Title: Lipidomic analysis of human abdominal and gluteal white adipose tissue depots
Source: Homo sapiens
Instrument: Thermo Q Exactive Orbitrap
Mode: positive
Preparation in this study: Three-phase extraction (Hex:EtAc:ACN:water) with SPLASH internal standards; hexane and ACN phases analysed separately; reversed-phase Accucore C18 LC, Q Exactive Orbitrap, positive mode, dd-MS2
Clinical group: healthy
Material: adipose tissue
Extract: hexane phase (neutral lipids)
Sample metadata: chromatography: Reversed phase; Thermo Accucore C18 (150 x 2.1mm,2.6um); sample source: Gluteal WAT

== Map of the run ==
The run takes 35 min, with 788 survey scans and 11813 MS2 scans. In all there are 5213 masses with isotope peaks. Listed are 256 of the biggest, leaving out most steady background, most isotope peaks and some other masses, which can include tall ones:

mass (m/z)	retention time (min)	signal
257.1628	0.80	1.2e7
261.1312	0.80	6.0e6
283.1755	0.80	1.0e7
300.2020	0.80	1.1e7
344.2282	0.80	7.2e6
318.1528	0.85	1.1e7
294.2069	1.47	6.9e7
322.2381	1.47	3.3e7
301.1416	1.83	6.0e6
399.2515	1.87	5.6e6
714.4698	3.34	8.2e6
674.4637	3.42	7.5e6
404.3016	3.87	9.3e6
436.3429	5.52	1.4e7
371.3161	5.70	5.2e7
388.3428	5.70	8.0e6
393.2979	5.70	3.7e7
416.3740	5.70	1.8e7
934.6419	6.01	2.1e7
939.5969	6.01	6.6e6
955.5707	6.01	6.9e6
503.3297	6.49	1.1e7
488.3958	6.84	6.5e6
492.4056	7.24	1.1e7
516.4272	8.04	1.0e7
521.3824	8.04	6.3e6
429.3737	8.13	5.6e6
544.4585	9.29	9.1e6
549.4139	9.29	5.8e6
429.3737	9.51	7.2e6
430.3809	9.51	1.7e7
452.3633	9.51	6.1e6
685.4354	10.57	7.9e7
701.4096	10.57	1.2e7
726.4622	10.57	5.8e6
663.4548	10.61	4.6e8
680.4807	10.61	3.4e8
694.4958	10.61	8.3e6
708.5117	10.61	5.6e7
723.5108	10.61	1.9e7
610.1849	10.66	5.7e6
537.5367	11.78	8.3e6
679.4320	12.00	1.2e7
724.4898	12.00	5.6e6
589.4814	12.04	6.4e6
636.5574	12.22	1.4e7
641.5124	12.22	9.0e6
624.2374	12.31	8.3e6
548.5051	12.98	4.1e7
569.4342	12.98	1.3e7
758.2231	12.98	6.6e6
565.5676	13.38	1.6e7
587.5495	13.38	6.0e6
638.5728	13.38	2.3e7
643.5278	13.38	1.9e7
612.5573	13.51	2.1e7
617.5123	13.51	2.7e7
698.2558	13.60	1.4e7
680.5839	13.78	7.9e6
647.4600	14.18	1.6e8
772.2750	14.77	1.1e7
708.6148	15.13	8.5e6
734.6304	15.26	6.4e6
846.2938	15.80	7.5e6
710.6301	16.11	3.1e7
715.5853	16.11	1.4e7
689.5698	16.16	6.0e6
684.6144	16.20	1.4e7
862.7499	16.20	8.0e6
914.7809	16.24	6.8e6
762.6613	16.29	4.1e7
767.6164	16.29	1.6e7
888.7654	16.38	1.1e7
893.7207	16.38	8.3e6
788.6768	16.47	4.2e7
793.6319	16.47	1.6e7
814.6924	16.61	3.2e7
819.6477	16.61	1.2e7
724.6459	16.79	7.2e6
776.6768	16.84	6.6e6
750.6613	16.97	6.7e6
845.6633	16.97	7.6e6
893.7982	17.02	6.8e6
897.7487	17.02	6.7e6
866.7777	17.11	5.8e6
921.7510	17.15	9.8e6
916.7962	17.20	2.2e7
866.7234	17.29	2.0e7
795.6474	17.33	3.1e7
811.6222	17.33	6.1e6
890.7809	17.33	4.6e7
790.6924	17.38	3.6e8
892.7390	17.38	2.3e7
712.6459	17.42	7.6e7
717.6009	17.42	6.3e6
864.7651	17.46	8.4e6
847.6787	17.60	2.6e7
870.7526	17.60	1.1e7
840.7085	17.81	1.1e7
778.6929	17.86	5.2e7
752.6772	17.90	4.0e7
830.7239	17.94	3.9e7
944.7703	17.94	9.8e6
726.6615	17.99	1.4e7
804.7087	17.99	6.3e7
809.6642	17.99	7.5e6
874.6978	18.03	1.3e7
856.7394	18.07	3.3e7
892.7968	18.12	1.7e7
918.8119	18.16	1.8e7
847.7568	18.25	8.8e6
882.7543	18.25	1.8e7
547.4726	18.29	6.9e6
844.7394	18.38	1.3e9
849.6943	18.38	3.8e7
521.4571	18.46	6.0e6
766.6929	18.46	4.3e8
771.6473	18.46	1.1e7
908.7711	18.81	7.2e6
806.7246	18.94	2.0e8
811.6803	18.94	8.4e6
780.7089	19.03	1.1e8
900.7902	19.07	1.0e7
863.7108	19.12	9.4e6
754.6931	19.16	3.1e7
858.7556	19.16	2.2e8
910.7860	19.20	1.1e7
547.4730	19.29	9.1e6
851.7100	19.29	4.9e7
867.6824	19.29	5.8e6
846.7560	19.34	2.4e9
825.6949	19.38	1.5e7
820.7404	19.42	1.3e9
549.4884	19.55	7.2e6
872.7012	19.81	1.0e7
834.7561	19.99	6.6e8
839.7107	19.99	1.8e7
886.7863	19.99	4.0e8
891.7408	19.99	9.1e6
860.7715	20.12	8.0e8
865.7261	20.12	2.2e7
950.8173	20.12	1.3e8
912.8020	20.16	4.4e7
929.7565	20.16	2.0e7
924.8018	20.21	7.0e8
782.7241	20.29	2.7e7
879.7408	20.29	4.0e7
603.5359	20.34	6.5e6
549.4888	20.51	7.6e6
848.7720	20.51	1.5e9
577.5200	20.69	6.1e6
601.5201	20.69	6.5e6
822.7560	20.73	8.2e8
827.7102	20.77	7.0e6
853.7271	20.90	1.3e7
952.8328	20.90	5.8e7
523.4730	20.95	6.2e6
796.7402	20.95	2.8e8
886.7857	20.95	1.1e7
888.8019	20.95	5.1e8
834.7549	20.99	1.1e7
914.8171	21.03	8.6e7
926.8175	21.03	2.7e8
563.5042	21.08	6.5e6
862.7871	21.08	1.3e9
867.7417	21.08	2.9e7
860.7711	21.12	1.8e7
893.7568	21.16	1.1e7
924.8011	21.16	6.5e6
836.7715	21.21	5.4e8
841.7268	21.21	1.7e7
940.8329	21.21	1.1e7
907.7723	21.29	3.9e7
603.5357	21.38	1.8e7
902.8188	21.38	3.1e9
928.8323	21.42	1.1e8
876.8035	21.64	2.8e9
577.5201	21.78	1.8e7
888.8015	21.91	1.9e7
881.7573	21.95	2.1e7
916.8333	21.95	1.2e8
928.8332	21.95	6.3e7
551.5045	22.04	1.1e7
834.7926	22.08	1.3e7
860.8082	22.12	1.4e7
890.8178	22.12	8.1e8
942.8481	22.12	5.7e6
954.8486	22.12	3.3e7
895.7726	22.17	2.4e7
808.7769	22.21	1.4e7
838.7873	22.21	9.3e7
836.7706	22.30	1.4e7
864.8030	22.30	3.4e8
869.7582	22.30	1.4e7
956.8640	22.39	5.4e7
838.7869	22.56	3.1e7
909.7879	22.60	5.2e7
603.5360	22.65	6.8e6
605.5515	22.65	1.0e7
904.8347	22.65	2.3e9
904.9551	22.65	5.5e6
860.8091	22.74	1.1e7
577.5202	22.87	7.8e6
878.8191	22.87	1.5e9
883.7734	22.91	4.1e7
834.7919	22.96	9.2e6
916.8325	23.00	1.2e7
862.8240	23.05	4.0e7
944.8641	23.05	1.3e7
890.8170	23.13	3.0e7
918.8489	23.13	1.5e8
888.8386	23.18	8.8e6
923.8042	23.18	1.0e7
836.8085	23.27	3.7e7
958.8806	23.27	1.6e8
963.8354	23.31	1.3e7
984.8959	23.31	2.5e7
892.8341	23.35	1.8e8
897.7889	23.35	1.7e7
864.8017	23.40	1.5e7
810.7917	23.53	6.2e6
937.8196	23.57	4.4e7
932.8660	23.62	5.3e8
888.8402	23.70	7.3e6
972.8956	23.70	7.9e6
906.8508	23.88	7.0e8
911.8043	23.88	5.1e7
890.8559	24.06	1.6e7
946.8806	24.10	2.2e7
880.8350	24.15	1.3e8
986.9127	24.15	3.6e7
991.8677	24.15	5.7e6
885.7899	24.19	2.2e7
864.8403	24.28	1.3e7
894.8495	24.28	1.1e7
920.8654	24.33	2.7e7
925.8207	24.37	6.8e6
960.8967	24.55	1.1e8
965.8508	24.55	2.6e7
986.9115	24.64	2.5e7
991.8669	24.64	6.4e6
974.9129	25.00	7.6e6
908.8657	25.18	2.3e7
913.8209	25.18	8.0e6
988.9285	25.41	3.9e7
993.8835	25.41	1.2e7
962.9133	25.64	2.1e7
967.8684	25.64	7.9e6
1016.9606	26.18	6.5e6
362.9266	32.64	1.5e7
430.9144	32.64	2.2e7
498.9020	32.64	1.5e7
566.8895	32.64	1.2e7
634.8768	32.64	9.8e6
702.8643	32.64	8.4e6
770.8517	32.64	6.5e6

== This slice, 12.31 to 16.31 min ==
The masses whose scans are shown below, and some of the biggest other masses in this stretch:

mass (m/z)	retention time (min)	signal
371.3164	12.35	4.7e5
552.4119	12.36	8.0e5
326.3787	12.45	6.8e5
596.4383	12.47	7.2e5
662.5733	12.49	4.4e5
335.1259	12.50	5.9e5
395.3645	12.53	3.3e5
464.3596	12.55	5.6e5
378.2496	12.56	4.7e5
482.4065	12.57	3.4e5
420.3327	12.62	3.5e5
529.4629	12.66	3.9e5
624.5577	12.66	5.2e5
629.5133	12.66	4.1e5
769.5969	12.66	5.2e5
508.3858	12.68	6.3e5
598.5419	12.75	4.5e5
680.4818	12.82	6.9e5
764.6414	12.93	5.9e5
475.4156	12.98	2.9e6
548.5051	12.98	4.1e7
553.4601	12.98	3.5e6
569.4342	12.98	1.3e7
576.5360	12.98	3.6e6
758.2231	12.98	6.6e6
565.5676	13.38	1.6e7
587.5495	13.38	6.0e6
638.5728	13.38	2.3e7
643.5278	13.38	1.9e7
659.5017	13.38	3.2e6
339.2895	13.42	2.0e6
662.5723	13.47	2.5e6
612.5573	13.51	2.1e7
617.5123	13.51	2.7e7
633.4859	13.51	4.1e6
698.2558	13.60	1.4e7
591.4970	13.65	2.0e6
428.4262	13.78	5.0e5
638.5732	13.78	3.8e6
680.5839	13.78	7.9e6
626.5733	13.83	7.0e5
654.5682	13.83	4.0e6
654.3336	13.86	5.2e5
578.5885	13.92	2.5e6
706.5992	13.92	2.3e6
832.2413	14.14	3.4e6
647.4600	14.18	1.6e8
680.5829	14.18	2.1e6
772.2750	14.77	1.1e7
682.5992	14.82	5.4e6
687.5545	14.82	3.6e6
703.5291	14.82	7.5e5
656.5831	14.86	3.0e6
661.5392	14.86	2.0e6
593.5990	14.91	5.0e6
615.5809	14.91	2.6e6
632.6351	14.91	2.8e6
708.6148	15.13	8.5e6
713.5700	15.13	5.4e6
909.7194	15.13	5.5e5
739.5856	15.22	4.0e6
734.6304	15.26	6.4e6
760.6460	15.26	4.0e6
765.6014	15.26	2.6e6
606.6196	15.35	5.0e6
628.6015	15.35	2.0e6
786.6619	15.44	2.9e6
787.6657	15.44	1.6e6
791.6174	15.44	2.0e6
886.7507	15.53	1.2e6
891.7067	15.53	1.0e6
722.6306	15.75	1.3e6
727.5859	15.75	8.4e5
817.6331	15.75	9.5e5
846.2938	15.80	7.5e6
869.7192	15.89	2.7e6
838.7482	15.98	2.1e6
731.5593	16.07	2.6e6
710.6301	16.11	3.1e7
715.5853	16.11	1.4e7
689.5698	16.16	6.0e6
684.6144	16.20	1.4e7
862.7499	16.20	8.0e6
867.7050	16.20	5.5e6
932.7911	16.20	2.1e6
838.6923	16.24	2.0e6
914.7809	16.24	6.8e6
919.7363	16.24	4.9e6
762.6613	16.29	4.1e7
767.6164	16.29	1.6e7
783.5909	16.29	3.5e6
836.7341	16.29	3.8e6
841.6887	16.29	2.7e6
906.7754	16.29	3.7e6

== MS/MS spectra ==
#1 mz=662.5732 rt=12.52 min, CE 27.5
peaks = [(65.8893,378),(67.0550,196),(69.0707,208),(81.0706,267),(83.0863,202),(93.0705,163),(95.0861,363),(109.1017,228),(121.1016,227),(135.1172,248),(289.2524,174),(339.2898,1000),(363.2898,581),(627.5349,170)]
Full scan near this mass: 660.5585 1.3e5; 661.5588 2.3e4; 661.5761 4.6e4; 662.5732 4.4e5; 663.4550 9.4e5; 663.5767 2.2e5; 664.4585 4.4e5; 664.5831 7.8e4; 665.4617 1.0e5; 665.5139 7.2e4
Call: [M+NH4]+ of DG 18:1_20:3, C41H72O5 (rule-based lipid annotation).
Annotated peaks: m/z 363.2898 C23H39O3+; m/z 339.2898 C21H39O3+; m/z 109.1017 C8H13+; m/z 95.0861 C7H11+; m/z 93.0705 C7H9+; m/z 83.0863 C6H11+; m/z 81.0706 C6H9+; m/z 69.0707 C5H9+; m/z 67.0550 C5H7+

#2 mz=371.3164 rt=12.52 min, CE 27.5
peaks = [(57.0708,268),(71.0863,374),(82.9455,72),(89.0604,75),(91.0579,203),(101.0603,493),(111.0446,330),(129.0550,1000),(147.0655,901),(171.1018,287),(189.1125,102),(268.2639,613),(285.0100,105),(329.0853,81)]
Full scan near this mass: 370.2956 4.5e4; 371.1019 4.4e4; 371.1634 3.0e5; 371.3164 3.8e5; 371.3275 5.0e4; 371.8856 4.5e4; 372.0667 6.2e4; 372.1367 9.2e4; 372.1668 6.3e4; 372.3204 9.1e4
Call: [M+H]+ of C22H42O4; best candidate, uncertain: Di(2-ethylhexyl) adipate, CCCCC(CC)COC(=O)CCCCC(=O)OCC(CC)CCCC. Class: Fatty Acyls. The spectrum may be mixed.
Annotated peaks: m/z 189.1125 C9H17O4+; m/z 171.1018 C9H15O3+; m/z 147.0655 C6H11O4+; m/z 129.0550 C6H9O3+; m/z 111.0446 C6H7O2+; m/z 101.0603 C5H9O2+; m/z 71.0863 C5H11+; m/z 57.0708 C4H9+
Structure candidates for C22H42O4 [M+H]+, most likely first: Di(2-ethylhexyl) adipate, CCCCC(CC)COC(=O)CCCCC(=O)OCC(CC)CCCC (68%); Dioctyl adipate, CCCCCCCCOC(=O)CCCCC(=O)OCCCCCCCC (8%); other (24%)

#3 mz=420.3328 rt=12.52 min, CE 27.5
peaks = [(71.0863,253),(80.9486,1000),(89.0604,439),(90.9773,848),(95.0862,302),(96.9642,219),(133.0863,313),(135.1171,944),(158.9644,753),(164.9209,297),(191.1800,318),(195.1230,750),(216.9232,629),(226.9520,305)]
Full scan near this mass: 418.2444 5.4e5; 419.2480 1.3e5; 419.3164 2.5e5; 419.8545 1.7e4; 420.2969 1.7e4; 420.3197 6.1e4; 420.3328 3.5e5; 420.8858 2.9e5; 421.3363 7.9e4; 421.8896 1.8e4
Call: Ion formula probably C22H46NO6+.
Annotated peaks: m/z 195.1230 C8H19O5+; m/z 191.1800 C14H23+; m/z 95.0862 C7H11+; m/z 71.0863 C5H11+

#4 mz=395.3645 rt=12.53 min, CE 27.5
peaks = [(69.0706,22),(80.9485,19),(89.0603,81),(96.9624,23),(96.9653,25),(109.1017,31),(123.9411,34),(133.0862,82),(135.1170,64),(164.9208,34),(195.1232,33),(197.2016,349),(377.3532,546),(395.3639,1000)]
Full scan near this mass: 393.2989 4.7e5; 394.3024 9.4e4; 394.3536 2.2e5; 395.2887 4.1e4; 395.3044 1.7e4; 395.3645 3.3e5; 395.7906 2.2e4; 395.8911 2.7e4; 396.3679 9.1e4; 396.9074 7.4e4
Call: Ion formula probably C24H47N2O2+.
Annotated peaks: m/z 395.3639 precursor; m/z 377.3532 C24H45N2O+ (loss of H2O); m/z 197.2016 C12H25N2+; m/z 109.1017 C8H13+; m/z 69.0706 C5H9+
Structure candidates for C24H46N2O2 [M+H]+, most likely first: 1,14-diazacyclohexacosane-2,15-dione, O=C1CCCCCCCCCCCNC(=O)CCCCCCCCCCCN1 (35%); other (65%)

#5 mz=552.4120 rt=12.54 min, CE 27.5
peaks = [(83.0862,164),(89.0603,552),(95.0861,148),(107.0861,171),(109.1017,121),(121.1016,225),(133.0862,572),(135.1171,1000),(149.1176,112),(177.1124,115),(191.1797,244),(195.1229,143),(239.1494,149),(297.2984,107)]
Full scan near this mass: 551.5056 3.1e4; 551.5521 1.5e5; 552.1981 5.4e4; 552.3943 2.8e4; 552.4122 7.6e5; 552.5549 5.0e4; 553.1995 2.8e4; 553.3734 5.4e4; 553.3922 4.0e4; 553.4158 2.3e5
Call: Ion formula probably C28H58NO9+.
Annotated peaks: m/z 239.1494 C10H23O6+; m/z 195.1229 C8H19O5+; m/z 191.1797 C14H23+; m/z 177.1124 C8H17O4+; m/z 133.0862 C6H13O3+; m/z 109.1017 C8H13+; m/z 107.0861 C8H11+; m/z 95.0861 C7H11+; m/z 89.0603 C4H9O2+; m/z 83.0862 C6H11+

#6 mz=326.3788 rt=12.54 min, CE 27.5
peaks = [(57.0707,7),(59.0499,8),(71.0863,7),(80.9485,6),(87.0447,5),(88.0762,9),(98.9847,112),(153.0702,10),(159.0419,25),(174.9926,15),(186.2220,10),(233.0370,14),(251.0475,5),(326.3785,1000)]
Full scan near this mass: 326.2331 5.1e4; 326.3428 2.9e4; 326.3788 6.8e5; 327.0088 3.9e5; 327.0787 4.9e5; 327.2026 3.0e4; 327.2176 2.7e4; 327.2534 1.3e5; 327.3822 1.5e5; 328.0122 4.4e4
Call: Ion formula probably C22H48N+.

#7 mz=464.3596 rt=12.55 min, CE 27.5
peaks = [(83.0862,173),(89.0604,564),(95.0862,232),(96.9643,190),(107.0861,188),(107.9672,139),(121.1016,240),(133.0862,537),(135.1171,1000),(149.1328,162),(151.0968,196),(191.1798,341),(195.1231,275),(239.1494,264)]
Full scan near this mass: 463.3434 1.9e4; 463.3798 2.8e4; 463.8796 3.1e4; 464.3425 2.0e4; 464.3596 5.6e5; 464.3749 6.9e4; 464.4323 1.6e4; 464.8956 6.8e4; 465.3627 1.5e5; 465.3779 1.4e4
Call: Ion formula probably C24H50NO7+. This spectrum alone may not be enough to confirm it.
Annotated peaks: m/z 239.1494 C10H23O6+; m/z 195.1231 C8H19O5+; m/z 191.1798 C14H23+; m/z 151.0968 C6H15O4+; m/z 107.0861 C8H11+; m/z 95.0862 C7H11+; m/z 83.0862 C6H11+
Structure candidates for C24H46O7 [M+NH4]+, most likely first: Tetraethylene glycol di(2-ethylhexanoate), CCCCC(CC)C(=O)OCCOCCOCCOCCOC(=O)C(CC)CCCC (48%); 2-[2-[2-(2-octanoyloxyethoxy)ethoxy]ethoxy]ethyl octanoate, CCCCCCCC(=O)OCCOCCOCCOCCOC(=O)CCCCCCC (3%); other (49%)

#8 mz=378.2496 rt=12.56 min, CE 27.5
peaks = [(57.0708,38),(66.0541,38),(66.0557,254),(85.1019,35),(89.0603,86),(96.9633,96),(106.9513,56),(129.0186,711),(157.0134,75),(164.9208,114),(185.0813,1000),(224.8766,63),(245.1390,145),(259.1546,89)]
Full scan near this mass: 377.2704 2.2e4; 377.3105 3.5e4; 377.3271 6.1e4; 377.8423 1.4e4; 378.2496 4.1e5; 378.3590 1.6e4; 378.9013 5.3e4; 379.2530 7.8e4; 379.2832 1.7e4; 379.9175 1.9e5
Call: [M+NH4]+ of C18H32O7, probably Tributyl citrate, CCCCOC(=O)CC(O)(CC(=O)OCCCC)C(=O)OCCCC. Class: Carboxylic acids and derivatives.
Annotated peaks: m/z 259.1546 C13H23O5+; m/z 245.1390 C12H21O5+ (*C(O)(CC(=O)OCCCC)C(=O)OCCCC); m/z 185.0813 C9H13O4+; m/z 157.0134 C6H5O5+; m/z 129.0186 C5H5O4+; m/z 89.0603 C4H9O2+
Structure candidates for C18H32O7 [M+NH4]+, most likely first: Tributyl citrate, CCCCOC(=O)CC(O)(CC(=O)OCCCC)C(=O)OCCCC (70%); tris(2-methylpropyl) 2-hydroxypropane-1,2,3-tricarboxylate, CC(C)COC(=O)CC(O)(CC(=O)OCC(C)C)C(=O)OCC(C)C (5%); dibutyl 2-(1-butylperoxyethenyl)-2-hydroxybutanedioate, C=C(OOCCCC)C(O)(CC(=O)OCCCC)C(=O)OCCCC (3%); other (22%)

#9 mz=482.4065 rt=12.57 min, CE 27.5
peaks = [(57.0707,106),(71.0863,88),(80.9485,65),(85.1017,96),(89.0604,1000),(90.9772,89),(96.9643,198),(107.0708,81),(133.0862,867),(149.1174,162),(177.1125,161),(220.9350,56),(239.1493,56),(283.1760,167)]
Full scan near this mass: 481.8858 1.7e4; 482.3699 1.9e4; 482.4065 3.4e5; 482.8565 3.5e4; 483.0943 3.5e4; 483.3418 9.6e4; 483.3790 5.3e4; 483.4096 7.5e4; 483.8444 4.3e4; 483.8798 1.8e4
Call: C25H56NO7+; most likely C25H52O7 as [M+NH4]+. No structure assigned. Class: Organooxygen compounds.
Annotated peaks: m/z 283.1760 C12H27O7+; m/z 239.1493 C10H23O6+; m/z 107.0708 C4H11O3+; m/z 85.1017 C6H13+; m/z 71.0863 C5H11+; m/z 57.0707 C4H9+
Structure candidates for C25H52O7 [M+NH4]+, most likely first: CCCCCCCCCCCCCOCCOCCOCCOCCOCCOCCO (23%); CCCCCCCCCCCC(C)OCCOCCOCCOCCOCCOCCO (in silico) (8%); other (69%)

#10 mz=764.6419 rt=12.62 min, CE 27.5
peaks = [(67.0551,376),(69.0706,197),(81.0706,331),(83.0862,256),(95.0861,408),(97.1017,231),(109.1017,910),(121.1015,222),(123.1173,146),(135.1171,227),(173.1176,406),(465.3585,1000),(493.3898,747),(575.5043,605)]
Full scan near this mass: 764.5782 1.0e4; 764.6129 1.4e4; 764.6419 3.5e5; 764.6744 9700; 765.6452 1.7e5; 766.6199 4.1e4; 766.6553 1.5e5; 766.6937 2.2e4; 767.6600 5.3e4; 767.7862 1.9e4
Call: C46H86NO7+; most likely C46H82O7 as [M+NH4]+. No structure assigned.
Annotated peaks: m/z 575.5043 C37H67O4+; m/z 493.3898 C30H53O5+; m/z 465.3585 C28H49O5+; m/z 173.1176 C9H17O3+; m/z 109.1017 C8H13+; m/z 97.1017 C7H13+; m/z 95.0861 C7H11+; m/z 83.0862 C6H11+; m/z 81.0706 C6H9+; m/z 69.0706 C5H9+; m/z 67.0551 C5H7+

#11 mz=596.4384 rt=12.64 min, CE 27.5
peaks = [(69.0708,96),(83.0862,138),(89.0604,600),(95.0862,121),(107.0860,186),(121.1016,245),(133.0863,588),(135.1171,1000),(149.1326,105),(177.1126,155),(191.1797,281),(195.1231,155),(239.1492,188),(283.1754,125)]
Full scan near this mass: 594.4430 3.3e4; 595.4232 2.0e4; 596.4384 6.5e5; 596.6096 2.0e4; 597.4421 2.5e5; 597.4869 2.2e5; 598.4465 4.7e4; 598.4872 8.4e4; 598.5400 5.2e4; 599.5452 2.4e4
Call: Ion formula probably C30H62NO10+.
Annotated peaks: m/z 283.1754 C12H27O7+; m/z 239.1492 C10H23O6+; m/z 195.1231 C8H19O5+; m/z 191.1797 C14H23+; m/z 177.1126 C8H17O4+; m/z 133.0863 C6H13O3+; m/z 107.0860 C8H11+; m/z 95.0862 C7H11+; m/z 89.0604 C4H9O2+; m/z 83.0862 C6H11+; m/z 69.0708 C5H9+

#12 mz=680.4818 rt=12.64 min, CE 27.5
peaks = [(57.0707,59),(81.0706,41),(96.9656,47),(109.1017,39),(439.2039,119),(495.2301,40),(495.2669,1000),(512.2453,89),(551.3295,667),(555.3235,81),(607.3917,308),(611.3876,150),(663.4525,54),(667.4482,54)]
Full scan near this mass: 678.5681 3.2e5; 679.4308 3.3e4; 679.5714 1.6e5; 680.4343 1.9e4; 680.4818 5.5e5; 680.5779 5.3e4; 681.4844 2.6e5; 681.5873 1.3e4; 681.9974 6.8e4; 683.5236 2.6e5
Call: Tentatively Tris(2,4-di-tert-butylphenyl)phosphate, CC(C)(C)c1ccc(OP(=O)(Oc2ccc(C(C)(C)C)cc2C(C)(C)C)Oc2ccc(C(C)(C)C)cc2C(C)(C)C)c(C(C)(C)C)c1 or a related isomer (C42H63O4P, [M+NH4]+). Class: Organic phosphoric acids and derivatives.
Annotated peaks: m/z 551.3295 C34H48O4P+; m/z 495.2669 C30H40O4P+; m/z 439.2039 C26H32O4P+; m/z 81.0706 C6H9+; m/z 57.0707 C4H9+
Structure candidates for C42H63O4P [M+NH4]+, most likely first: Tris(2,4-di-tert-butylphenyl)phosphate, CC(C)(C)c1ccc(OP(=O)(Oc2ccc(C(C)(C)C)cc2C(C)(C)C)Oc2ccc(C(C)(C)C)cc2C(C)(C)C)c(C(C)(C)C)c1 (31%); other (69%)

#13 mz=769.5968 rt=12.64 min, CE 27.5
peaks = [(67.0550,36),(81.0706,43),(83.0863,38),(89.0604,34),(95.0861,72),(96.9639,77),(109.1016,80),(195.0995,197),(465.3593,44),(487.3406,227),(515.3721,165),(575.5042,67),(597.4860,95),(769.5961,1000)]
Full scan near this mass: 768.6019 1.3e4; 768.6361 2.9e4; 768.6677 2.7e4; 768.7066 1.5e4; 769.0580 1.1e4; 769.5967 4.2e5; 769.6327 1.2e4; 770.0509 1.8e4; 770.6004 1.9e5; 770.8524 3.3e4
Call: Ion formula probably C46H82NaO7+.
Annotated peaks: m/z 769.5961 precursor; m/z 597.4860 C37H66NaO4+; m/z 515.3721 C30H52NaO5+; m/z 487.3406 C28H48NaO5+; m/z 465.3593 C28H49O5+; m/z 195.0995 C9H16NaO3+; m/z 109.1016 C8H13+; m/z 95.0861 C7H11+; m/z 83.0863 C6H11+; m/z 81.0706 C6H9+; m/z 67.0550 C5H7+

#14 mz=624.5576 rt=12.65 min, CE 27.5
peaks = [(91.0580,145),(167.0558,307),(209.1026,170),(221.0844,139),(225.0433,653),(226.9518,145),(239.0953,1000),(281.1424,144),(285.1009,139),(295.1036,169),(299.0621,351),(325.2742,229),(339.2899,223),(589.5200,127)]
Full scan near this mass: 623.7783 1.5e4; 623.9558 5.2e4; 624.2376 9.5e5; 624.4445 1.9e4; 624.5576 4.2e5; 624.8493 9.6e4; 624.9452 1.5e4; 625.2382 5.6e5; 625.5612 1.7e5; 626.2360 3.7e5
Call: Ion formula C38H74NO5+; adduct and structure open. The spectrum may be mixed.

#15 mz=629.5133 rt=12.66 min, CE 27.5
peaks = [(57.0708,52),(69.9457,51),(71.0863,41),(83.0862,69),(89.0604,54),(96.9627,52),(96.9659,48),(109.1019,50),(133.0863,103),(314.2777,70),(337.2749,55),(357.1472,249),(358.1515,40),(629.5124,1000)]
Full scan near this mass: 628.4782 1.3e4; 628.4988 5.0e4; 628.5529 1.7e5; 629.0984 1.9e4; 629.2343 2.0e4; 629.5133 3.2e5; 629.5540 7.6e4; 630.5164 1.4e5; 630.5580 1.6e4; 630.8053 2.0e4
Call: Ion formula C38H70NaO5+; adduct and structure open. This ion alone may not settle the call.

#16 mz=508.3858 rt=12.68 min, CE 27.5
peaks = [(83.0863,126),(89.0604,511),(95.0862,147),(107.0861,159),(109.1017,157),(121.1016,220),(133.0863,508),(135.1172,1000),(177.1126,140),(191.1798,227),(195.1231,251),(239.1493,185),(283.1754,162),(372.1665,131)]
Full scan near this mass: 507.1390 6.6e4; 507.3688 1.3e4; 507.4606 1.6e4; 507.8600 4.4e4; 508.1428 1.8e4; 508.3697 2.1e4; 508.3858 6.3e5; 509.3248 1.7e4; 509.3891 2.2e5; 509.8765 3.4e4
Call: C26H54NO8+; most likely C26H50O8 as [M+NH4]+. No structure assigned.
Annotated peaks: m/z 283.1754 C12H27O7+; m/z 239.1493 C10H23O6+; m/z 195.1231 C8H19O5+; m/z 191.1798 C14H23+; m/z 177.1126 C8H17O4+; m/z 133.0863 C6H13O3+; m/z 109.1017 C8H13+; m/z 107.0861 C8H11+; m/z 95.0862 C7H11+; m/z 89.0604 C4H9O2+; m/z 83.0863 C6H11+

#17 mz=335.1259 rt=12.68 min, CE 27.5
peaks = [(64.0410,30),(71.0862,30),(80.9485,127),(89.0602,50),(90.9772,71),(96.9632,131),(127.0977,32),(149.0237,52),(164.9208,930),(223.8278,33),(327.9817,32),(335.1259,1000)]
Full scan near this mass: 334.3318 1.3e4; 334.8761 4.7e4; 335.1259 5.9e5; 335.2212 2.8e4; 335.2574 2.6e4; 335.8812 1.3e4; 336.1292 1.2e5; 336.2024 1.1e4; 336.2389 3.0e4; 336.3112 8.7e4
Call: Ion formula C19H20NaO4+; adduct and structure open. This ion alone may not settle the call. Much of the strong signal is not assigned to this ion.

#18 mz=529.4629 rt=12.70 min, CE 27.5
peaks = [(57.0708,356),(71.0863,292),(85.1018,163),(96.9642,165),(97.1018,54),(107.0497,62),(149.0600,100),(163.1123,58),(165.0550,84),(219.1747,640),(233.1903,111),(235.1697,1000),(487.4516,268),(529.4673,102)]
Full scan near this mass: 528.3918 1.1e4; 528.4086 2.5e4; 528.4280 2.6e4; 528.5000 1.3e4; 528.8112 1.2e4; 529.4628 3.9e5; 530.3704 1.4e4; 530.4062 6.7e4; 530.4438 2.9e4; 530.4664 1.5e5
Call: Ion formula probably C35H61O3+.
Annotated peaks: m/z 529.4673 precursor; m/z 487.4516 C33H59O2+ (loss of C2H2O); m/z 235.1697 C15H23O2+; m/z 233.1903 C16H25O+; m/z 219.1747 C15H23O+; m/z 165.0550 C9H9O3+; m/z 163.1123 C11H15O+; m/z 149.0600 C9H9O2+; m/z 107.0497 C7H7O+; m/z 97.1018 C7H13+; m/z 85.1018 C6H13+; m/z 71.0863 C5H11+; m/z 57.0708 C4H9+

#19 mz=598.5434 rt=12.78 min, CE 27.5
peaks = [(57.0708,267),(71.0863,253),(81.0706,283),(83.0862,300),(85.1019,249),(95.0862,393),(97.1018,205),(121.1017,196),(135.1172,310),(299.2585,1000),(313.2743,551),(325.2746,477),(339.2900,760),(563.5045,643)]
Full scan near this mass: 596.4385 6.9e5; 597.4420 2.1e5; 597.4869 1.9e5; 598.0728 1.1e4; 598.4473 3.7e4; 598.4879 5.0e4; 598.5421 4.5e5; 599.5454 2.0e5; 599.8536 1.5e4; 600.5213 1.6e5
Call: diacylglycerol; DG 33:1; C36H68O5; [M+NH4]+.
Annotated peaks: m/z 563.5045 C36H67O4+ (loss of H2O + NH3); m/z 339.2900 C21H39O3+; m/z 325.2746 C20H37O3+; m/z 313.2743 C19H37O3+; m/z 299.2585 C18H35O3+; m/z 97.1018 C7H13+; m/z 95.0862 C7H11+; m/z 85.1019 C6H13+; m/z 83.0862 C6H11+; m/z 81.0706 C6H9+; m/z 71.0863 C5H11+; m/z 57.0708 C4H9+

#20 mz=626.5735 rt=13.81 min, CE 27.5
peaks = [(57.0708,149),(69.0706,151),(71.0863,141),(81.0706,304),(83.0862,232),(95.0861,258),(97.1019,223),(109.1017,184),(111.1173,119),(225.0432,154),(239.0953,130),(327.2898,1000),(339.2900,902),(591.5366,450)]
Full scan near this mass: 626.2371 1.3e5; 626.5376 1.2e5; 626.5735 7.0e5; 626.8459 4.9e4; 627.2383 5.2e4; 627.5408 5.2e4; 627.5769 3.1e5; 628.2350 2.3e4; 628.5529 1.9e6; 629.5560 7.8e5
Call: Lipid: DG 17:0_18:1 (C38H72O5, [M+NH4]+).
Annotated peaks: m/z 591.5366 C38H71O4+ (loss of H2O + NH3); m/z 339.2900 C21H39O3+; m/z 327.2898 C20H39O3+; m/z 111.1173 C8H15+; m/z 109.1017 C8H13+; m/z 97.1019 C7H13+; m/z 95.0861 C7H11+; m/z 83.0862 C6H11+; m/z 81.0706 C6H9+; m/z 71.0863 C5H11+; m/z 69.0706 C5H9+; m/z 57.0708 C4H9+

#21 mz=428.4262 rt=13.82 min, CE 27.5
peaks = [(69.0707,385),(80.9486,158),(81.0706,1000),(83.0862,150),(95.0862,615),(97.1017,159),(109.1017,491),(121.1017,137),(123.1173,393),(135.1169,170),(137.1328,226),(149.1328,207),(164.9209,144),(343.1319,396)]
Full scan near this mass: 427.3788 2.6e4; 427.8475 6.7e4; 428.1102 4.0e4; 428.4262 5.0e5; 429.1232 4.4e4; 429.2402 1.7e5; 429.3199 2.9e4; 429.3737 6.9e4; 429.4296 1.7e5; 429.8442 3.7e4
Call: Ion formula C30H54N+; adduct and structure open.
Annotated peaks: m/z 137.1328 C10H17+; m/z 109.1017 C8H13+; m/z 97.1017 C7H13+; m/z 95.0862 C7H11+; m/z 83.0862 C6H11+; m/z 81.0706 C6H9+; m/z 69.0707 C5H9+

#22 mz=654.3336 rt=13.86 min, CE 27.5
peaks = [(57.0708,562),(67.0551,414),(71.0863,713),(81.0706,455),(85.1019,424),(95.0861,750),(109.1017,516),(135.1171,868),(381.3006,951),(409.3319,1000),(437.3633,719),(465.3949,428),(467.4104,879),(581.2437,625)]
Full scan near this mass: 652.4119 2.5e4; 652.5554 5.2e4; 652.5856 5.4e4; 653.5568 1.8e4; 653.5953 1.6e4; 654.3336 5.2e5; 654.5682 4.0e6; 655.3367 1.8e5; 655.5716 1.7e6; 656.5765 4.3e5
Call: Ion formula probably C33H54NO8P2+. This spectrum alone may not be enough to confirm it. The spectrum may be mixed.
Annotated peaks: m/z 581.2437 C29H43O8P2+ (loss of C4H11N); m/z 437.3633 C27H49O4+; m/z 409.3319 C25H45O4+; m/z 381.3006 C23H41O4+; m/z 109.1017 C8H13+; m/z 95.0861 C7H11+; m/z 85.1019 C6H13+; m/z 81.0706 C6H9+; m/z 71.0863 C5H11+; m/z 67.0551 C5H7+; m/z 57.0708 C4H9+
Structure candidates for C33H50O8P2 [M+NH4]+, most likely first: CC(C)(C)c1ccc(OP2(=O)OCC3(CO2)COP(=O)(Oc2ccc(C(C)(C)C)cc2C(C)(C)C)OC3)c(C(C)(C)C)c1 (30%); other (70%)

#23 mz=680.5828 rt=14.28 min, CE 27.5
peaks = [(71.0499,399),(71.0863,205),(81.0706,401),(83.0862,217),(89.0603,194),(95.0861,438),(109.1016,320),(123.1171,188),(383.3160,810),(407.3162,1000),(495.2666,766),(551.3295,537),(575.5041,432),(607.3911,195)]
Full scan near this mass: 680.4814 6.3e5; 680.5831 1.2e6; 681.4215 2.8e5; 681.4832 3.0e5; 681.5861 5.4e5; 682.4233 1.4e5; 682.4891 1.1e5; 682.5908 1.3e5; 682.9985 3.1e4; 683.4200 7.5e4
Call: Ion formula probably C41H78NO6+.
Annotated peaks: m/z 575.5041 C37H67O4+; m/z 407.3162 C25H43O4+; m/z 109.1016 C8H13+; m/z 95.0861 C7H11+; m/z 83.0862 C6H11+; m/z 81.0706 C6H9+; m/z 71.0863 C5H11+; m/z 71.0499 C4H7O+

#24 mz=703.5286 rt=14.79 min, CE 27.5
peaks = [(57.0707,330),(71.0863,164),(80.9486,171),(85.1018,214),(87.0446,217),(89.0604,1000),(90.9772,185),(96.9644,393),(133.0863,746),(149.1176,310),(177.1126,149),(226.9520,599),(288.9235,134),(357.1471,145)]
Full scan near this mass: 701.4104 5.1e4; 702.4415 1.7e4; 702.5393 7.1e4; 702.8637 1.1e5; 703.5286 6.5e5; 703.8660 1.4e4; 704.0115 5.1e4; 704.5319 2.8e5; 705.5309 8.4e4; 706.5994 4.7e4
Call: Ion formula probably C41H76KO6+.
Annotated peaks: m/z 357.1471 C19H26KO4+; m/z 87.0446 C4H7O2+; m/z 85.1018 C6H13+; m/z 71.0863 C5H11+; m/z 57.0707 C4H9+

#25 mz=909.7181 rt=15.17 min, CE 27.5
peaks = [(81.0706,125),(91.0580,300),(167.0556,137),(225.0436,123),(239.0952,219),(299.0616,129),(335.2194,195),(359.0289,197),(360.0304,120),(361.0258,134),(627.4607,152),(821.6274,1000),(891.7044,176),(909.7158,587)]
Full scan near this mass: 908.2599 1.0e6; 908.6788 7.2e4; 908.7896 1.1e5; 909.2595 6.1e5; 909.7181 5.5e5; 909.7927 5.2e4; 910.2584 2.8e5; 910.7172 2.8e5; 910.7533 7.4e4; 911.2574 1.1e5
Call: Low-mass fragments fit 81.0706 C6H9+. The spectrum may be mixed.

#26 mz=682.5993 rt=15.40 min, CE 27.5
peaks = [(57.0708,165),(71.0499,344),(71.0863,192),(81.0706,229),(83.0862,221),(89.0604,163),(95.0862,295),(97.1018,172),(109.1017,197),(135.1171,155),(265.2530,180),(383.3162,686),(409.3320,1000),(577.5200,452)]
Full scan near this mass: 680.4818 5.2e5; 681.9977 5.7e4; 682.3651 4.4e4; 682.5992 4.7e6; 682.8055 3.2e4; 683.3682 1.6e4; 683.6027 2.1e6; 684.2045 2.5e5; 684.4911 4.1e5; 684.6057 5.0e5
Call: This mass peaks at the same time as that of scan 24, and the two masses fit one molecule, C41H76O6, as [M+K]+ there and [M+NH4]+ here. The ion is then C41H80NO6+.
Annotated peaks: m/z 577.5200 C37H69O4+; m/z 409.3320 C25H45O4+; m/z 383.3162 C23H43O4+; m/z 265.2530 C18H33O+; m/z 109.1017 C8H13+; m/z 97.1018 C7H13+; m/z 95.0862 C7H11+; m/z 83.0862 C6H11+; m/z 81.0706 C6H9+; m/z 71.0863 C5H11+; m/z 71.0499 C4H7O+; m/z 57.0708 C4H9+

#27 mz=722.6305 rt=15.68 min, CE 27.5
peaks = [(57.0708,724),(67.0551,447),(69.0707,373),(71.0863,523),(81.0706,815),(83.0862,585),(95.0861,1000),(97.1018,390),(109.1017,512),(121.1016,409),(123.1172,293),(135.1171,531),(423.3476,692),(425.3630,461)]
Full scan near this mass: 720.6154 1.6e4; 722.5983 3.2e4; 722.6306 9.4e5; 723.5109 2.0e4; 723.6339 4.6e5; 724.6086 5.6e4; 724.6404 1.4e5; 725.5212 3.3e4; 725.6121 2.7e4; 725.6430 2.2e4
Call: [M+NH4]+ of TG 41:2, C44H80O6 (rule-based lipid annotation). Sum composition; the individual chains are not resolved.
Annotated peaks: m/z 425.3630 C26H49O4+; m/z 423.3476 C26H47O4+; m/z 109.1017 C8H13+; m/z 97.1018 C7H13+; m/z 95.0861 C7H11+; m/z 83.0862 C6H11+; m/z 81.0706 C6H9+; m/z 71.0863 C5H11+; m/z 69.0707 C5H9+; m/z 67.0551 C5H7+; m/z 57.0708 C4H9+

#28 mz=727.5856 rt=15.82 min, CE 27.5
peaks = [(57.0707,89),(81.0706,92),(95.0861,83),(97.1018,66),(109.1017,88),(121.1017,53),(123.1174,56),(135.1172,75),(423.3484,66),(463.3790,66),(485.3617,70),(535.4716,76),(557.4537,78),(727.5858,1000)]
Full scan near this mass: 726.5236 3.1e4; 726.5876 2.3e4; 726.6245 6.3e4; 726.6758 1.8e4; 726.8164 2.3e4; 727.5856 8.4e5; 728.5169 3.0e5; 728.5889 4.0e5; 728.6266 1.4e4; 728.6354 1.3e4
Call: Comes out with scan 27, and the two masses fit one molecule, C44H80O6, as [M+NH4]+ there and [M+Na]+ here. The ion is then C44H80NaO6+.
Annotated peaks: m/z 727.5858 precursor; m/z 535.4716 C32H64NaO4+; m/z 485.3617 C29H50NaO4+; m/z 423.3484 C26H47O4+; m/z 109.1017 C8H13+; m/z 97.1018 C7H13+; m/z 95.0861 C7H11+; m/z 81.0706 C6H9+; m/z 57.0707 C4H9+

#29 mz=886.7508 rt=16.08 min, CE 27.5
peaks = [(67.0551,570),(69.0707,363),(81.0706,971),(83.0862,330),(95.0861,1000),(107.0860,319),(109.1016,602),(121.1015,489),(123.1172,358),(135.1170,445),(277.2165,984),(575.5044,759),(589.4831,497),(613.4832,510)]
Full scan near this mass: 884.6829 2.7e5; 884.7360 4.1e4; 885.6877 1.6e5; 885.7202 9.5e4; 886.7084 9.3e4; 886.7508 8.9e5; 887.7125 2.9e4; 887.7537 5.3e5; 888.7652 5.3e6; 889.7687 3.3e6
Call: Ion formula probably C55H100NO7+.
Annotated peaks: m/z 575.5044 C37H67O4+; m/z 277.2165 C18H29O2+; m/z 109.1016 C8H13+; m/z 107.0860 C8H11+; m/z 95.0861 C7H11+; m/z 83.0862 C6H11+; m/z 81.0706 C6H9+; m/z 69.0707 C5H9+; m/z 67.0551 C5H7+

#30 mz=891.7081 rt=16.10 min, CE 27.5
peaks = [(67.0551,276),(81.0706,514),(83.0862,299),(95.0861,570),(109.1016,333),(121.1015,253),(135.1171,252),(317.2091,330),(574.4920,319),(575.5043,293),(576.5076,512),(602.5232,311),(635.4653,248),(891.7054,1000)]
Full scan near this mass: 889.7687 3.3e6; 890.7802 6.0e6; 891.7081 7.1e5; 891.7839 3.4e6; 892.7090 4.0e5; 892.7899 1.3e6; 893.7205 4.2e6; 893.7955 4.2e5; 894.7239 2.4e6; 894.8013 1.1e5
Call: Ion formula probably C55H96NaO7+. The spectrum may be mixed.
Annotated peaks: m/z 891.7054 precursor; m/z 635.4653 C39H64NaO5+; m/z 317.2091 C18H30NaO3+; m/z 109.1016 C8H13+; m/z 95.0861 C7H11+; m/z 83.0862 C6H11+; m/z 81.0706 C6H9+; m/z 67.0551 C5H7+

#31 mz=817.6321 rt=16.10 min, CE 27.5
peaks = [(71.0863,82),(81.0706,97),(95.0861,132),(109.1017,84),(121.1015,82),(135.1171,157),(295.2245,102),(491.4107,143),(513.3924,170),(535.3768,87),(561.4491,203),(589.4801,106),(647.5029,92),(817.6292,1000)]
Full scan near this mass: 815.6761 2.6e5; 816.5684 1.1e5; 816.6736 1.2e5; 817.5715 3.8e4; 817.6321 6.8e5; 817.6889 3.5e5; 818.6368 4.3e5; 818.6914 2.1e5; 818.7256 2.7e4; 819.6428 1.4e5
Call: Low-mass fragments fit 109.1017 C8H13+, 95.0861 C7H11+, 81.0706 C6H9+, 71.0863 C5H11+.

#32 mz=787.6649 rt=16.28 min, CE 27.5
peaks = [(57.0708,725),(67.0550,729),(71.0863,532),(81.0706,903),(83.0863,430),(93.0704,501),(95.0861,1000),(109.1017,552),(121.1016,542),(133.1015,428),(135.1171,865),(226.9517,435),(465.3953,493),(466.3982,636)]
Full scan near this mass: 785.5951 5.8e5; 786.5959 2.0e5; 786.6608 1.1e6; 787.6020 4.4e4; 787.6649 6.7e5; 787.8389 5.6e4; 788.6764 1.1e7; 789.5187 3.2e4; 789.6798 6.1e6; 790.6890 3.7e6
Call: Ion formula probably C49H88NO6+.

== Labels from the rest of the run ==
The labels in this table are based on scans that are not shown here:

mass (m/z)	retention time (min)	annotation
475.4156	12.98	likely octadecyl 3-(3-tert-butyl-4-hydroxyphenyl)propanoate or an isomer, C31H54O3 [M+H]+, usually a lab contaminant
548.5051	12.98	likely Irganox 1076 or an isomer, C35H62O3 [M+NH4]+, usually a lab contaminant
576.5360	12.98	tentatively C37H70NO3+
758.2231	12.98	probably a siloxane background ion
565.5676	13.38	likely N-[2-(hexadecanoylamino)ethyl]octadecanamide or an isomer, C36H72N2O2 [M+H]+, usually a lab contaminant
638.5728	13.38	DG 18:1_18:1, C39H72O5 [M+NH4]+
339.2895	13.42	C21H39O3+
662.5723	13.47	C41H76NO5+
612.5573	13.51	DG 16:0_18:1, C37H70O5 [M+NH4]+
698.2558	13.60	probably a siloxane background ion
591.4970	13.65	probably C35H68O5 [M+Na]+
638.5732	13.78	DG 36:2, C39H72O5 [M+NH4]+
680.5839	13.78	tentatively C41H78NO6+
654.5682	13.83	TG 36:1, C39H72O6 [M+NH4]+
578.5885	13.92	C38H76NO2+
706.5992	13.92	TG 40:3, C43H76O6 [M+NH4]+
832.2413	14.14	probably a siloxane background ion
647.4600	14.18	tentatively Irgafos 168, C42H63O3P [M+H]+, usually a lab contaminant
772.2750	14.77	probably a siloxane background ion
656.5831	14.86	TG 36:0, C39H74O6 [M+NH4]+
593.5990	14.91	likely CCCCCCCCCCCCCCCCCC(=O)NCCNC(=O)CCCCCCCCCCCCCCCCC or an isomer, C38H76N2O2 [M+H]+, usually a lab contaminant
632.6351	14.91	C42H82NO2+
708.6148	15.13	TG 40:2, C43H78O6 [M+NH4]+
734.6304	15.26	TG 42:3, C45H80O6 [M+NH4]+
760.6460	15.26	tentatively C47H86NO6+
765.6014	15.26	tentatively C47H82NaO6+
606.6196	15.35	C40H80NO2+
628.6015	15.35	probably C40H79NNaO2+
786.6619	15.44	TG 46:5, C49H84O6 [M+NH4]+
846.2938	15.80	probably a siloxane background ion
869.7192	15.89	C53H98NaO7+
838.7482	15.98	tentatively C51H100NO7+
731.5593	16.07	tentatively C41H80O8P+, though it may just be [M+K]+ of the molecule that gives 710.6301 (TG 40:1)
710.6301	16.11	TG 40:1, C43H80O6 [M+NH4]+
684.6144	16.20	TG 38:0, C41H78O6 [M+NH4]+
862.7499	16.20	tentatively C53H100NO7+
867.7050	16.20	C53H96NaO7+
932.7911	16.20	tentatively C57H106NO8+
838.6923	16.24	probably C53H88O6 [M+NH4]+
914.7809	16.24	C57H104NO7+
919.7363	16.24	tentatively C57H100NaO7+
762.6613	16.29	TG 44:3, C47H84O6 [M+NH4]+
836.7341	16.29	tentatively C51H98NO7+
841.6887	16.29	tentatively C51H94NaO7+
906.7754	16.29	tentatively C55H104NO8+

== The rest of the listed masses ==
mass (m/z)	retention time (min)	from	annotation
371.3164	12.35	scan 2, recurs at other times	tentatively Di(2-ethylhexyl) adipate, C22H42O4 [M+H]+ (the spectrum may be mixed), usually a lab contaminant (perhaps background, or a peak's tail)
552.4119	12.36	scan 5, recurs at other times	tentatively C28H58NO9+ (perhaps background, or a peak's tail)
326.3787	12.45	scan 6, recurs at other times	tentatively C22H48N+ (perhaps background, or a peak's tail)
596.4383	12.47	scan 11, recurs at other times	tentatively C30H62NO10+ (perhaps background, or a peak's tail)
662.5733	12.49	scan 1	DG 18:1_20:3, C41H72O5 [M+NH4]+
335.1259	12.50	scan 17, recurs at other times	probably C19H20NaO4+ (the spectrum may be mixed) (perhaps background, or a peak's tail)
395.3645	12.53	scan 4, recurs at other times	tentatively C24H47N2O2+ (perhaps background, or a peak's tail)
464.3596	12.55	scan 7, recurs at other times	tentatively C24H50NO7+ (perhaps background, or a peak's tail)
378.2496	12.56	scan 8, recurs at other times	likely Tributyl citrate, C18H32O7 [M+NH4]+, usually a lab contaminant (perhaps background, or a peak's tail)
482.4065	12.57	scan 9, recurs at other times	probably C25H52O7 [M+NH4]+ (perhaps background, or a peak's tail)
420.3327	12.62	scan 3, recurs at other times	tentatively C22H46NO6+ (perhaps background, or a peak's tail)
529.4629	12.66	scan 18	tentatively C35H61O3+
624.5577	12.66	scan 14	probably C38H74NO5+ (the spectrum may be mixed)
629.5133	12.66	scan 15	probably C38H70NaO5+
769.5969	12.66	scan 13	tentatively C46H82NaO7+
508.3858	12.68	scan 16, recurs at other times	probably C26H50O8 [M+NH4]+ (perhaps background, or a peak's tail)
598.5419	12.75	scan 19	DG 33:1, C36H68O5 [M+NH4]+
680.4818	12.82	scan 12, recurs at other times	tentatively Tris(2,4-di-tert-butylphenyl)phosphate or an isomer, C42H63O4P [M+NH4]+, usually a lab contaminant (perhaps background, or a peak's tail)
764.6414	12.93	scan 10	probably C46H82O7 [M+NH4]+
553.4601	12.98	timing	probably [M+Na]+ of the molecule that gives 548.5051 (likely Irganox 1076 or an isomer), usually a lab contaminant
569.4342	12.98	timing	probably [M+K]+ of the molecule that gives 548.5051 (likely Irganox 1076 or an isomer), usually a lab contaminant
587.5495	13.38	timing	probably [M+Na]+ of the molecule that gives 565.5676 (likely N-[2-(hexadecanoylamino)ethyl]octadecanamide or an isomer), usually a lab contaminant
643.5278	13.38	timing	probably [M+Na]+ of the molecule that gives 638.5728 (DG 18:1_18:1)
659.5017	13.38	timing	probably [M+K]+ of the molecule that gives 638.5728 (DG 18:1_18:1)
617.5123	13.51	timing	probably [M+Na]+ of the molecule that gives 612.5573 (DG 16:0_18:1)
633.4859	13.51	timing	probably [M+K]+ of the molecule that gives 612.5573 (DG 16:0_18:1)
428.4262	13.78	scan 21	C30H54N+
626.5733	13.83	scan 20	DG 17:0_18:1, C38H72O5 [M+NH4]+
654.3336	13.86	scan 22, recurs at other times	tentatively C33H54NO8P2+ (the spectrum may be mixed) (perhaps background, or a peak's tail)
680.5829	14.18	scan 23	tentatively C41H78NO6+
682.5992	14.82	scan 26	probably C41H76O6 [M+NH4]+
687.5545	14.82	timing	probably [M+Na]+ of the molecule that gives 682.5992 (C41H76O6)
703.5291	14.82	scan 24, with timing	probably [M+K]+ of the molecule that gives 682.5992 (C41H76O6)
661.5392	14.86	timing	probably [M+Na]+ of the molecule that gives 656.5831 (TG 36:0)
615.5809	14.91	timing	probably [M+Na]+ of the molecule that gives 593.5990 (C38H76N2O2), usually a lab contaminant
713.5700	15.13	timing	probably [M+Na]+ of the molecule that gives 708.6148 (TG 40:2)
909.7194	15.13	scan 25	no label
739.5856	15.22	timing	probably [M+Na]+ of the molecule that gives 734.6304 (TG 42:3)
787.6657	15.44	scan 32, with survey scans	probably an isotope peak of 786.6619
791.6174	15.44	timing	probably [M+Na]+ of the molecule that gives 786.6619 (TG 46:5)
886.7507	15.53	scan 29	tentatively C55H100NO7+
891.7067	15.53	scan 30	tentatively C55H96NaO7+ (the spectrum may be mixed)
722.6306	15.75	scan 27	TG 41:2, C44H80O6 [M+NH4]+
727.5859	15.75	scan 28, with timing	probably [M+Na]+ of the molecule that gives 722.6306 (TG 41:2)
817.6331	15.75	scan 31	no label
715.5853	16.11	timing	probably [M+Na]+ of the molecule that gives 710.6301 (TG 40:1)
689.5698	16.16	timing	probably [M+Na]+ of the molecule that gives 684.6144 (TG 38:0)
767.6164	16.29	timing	probably [M+Na]+ of the molecule that gives 762.6613 (TG 44:3)
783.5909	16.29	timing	probably [M+K]+ of the molecule that gives 762.6613 (TG 44:3)

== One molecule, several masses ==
- At 12.98 min, 3 masses probably come from one molecule, likely Irganox 1076 or an isomer (C35H62O3), usually a lab contaminant: 548.5051 [M+NH4]+, 553.4601 [M+Na]+ and 569.4342 [M+K]+.
- At 13.38 min, 3 masses probably come from one molecule, DG 18:1_18:1 (C39H72O5): 638.5728 [M+NH4]+, 643.5278 [M+Na]+ and 659.5017 [M+K]+.
- At 13.38 min, 2 masses probably come from one molecule, likely N-[2-(hexadecanoylamino)ethyl]octadecanamide or an isomer (C36H72N2O2), usually a lab contaminant: 565.5676 [M+H]+ and 587.5495 [M+Na]+.
- At 13.51 min, 3 masses probably come from one molecule, DG 16:0_18:1 (C37H70O5): 612.5573 [M+NH4]+, 617.5123 [M+Na]+ and 633.4859 [M+K]+.
- At 14.82 min, 3 masses probably come from one molecule, C41H76O6: 682.5992 [M+NH4]+, 687.5545 [M+Na]+ and 703.5291 [M+K]+.
- At 14.86 min, 2 masses probably come from one molecule, TG 36:0 (C39H74O6): 656.5831 [M+NH4]+ and 661.5392 [M+Na]+.
- At 14.91 min, 2 masses probably come from one molecule, likely CCCCCCCCCCCCCCCCCC(=O)NCCNC(=O)CCCCCCCCCCCCCCCCC or an isomer (C38H76N2O2), usually a lab contaminant: 593.5990 [M+H]+ and 615.5809 [M+Na]+.
- At 15.13 min, 2 masses probably come from one molecule, TG 40:2 (C43H78O6): 708.6148 [M+NH4]+ and 713.5700 [M+Na]+.
- At 15.26 min, 2 masses probably come from one molecule, TG 42:3 (C45H80O6): 734.6304 [M+NH4]+ and 739.5856 [M+Na]+.
- At 15.44 min, 2 masses probably come from one molecule, TG 46:5 (C49H84O6): 786.6619 [M+NH4]+ and 791.6174 [M+Na]+.
- At 15.75 min, 2 masses probably come from one molecule, TG 41:2 (C44H80O6): 722.6306 [M+NH4]+ and 727.5859 [M+Na]+.
- At 16.11 min, 2 masses probably come from one molecule, TG 40:1 (C43H80O6): 710.6301 [M+NH4]+ and 715.5853 [M+Na]+.
- At 16.20 min, 2 masses probably come from one molecule, TG 38:0 (C41H78O6): 684.6144 [M+NH4]+ and 689.5698 [M+Na]+.
- At 16.29 min, 3 masses probably come from one molecule, TG 44:3 (C47H84O6): 762.6613 [M+NH4]+, 767.6164 [M+Na]+ and 783.5909 [M+K]+.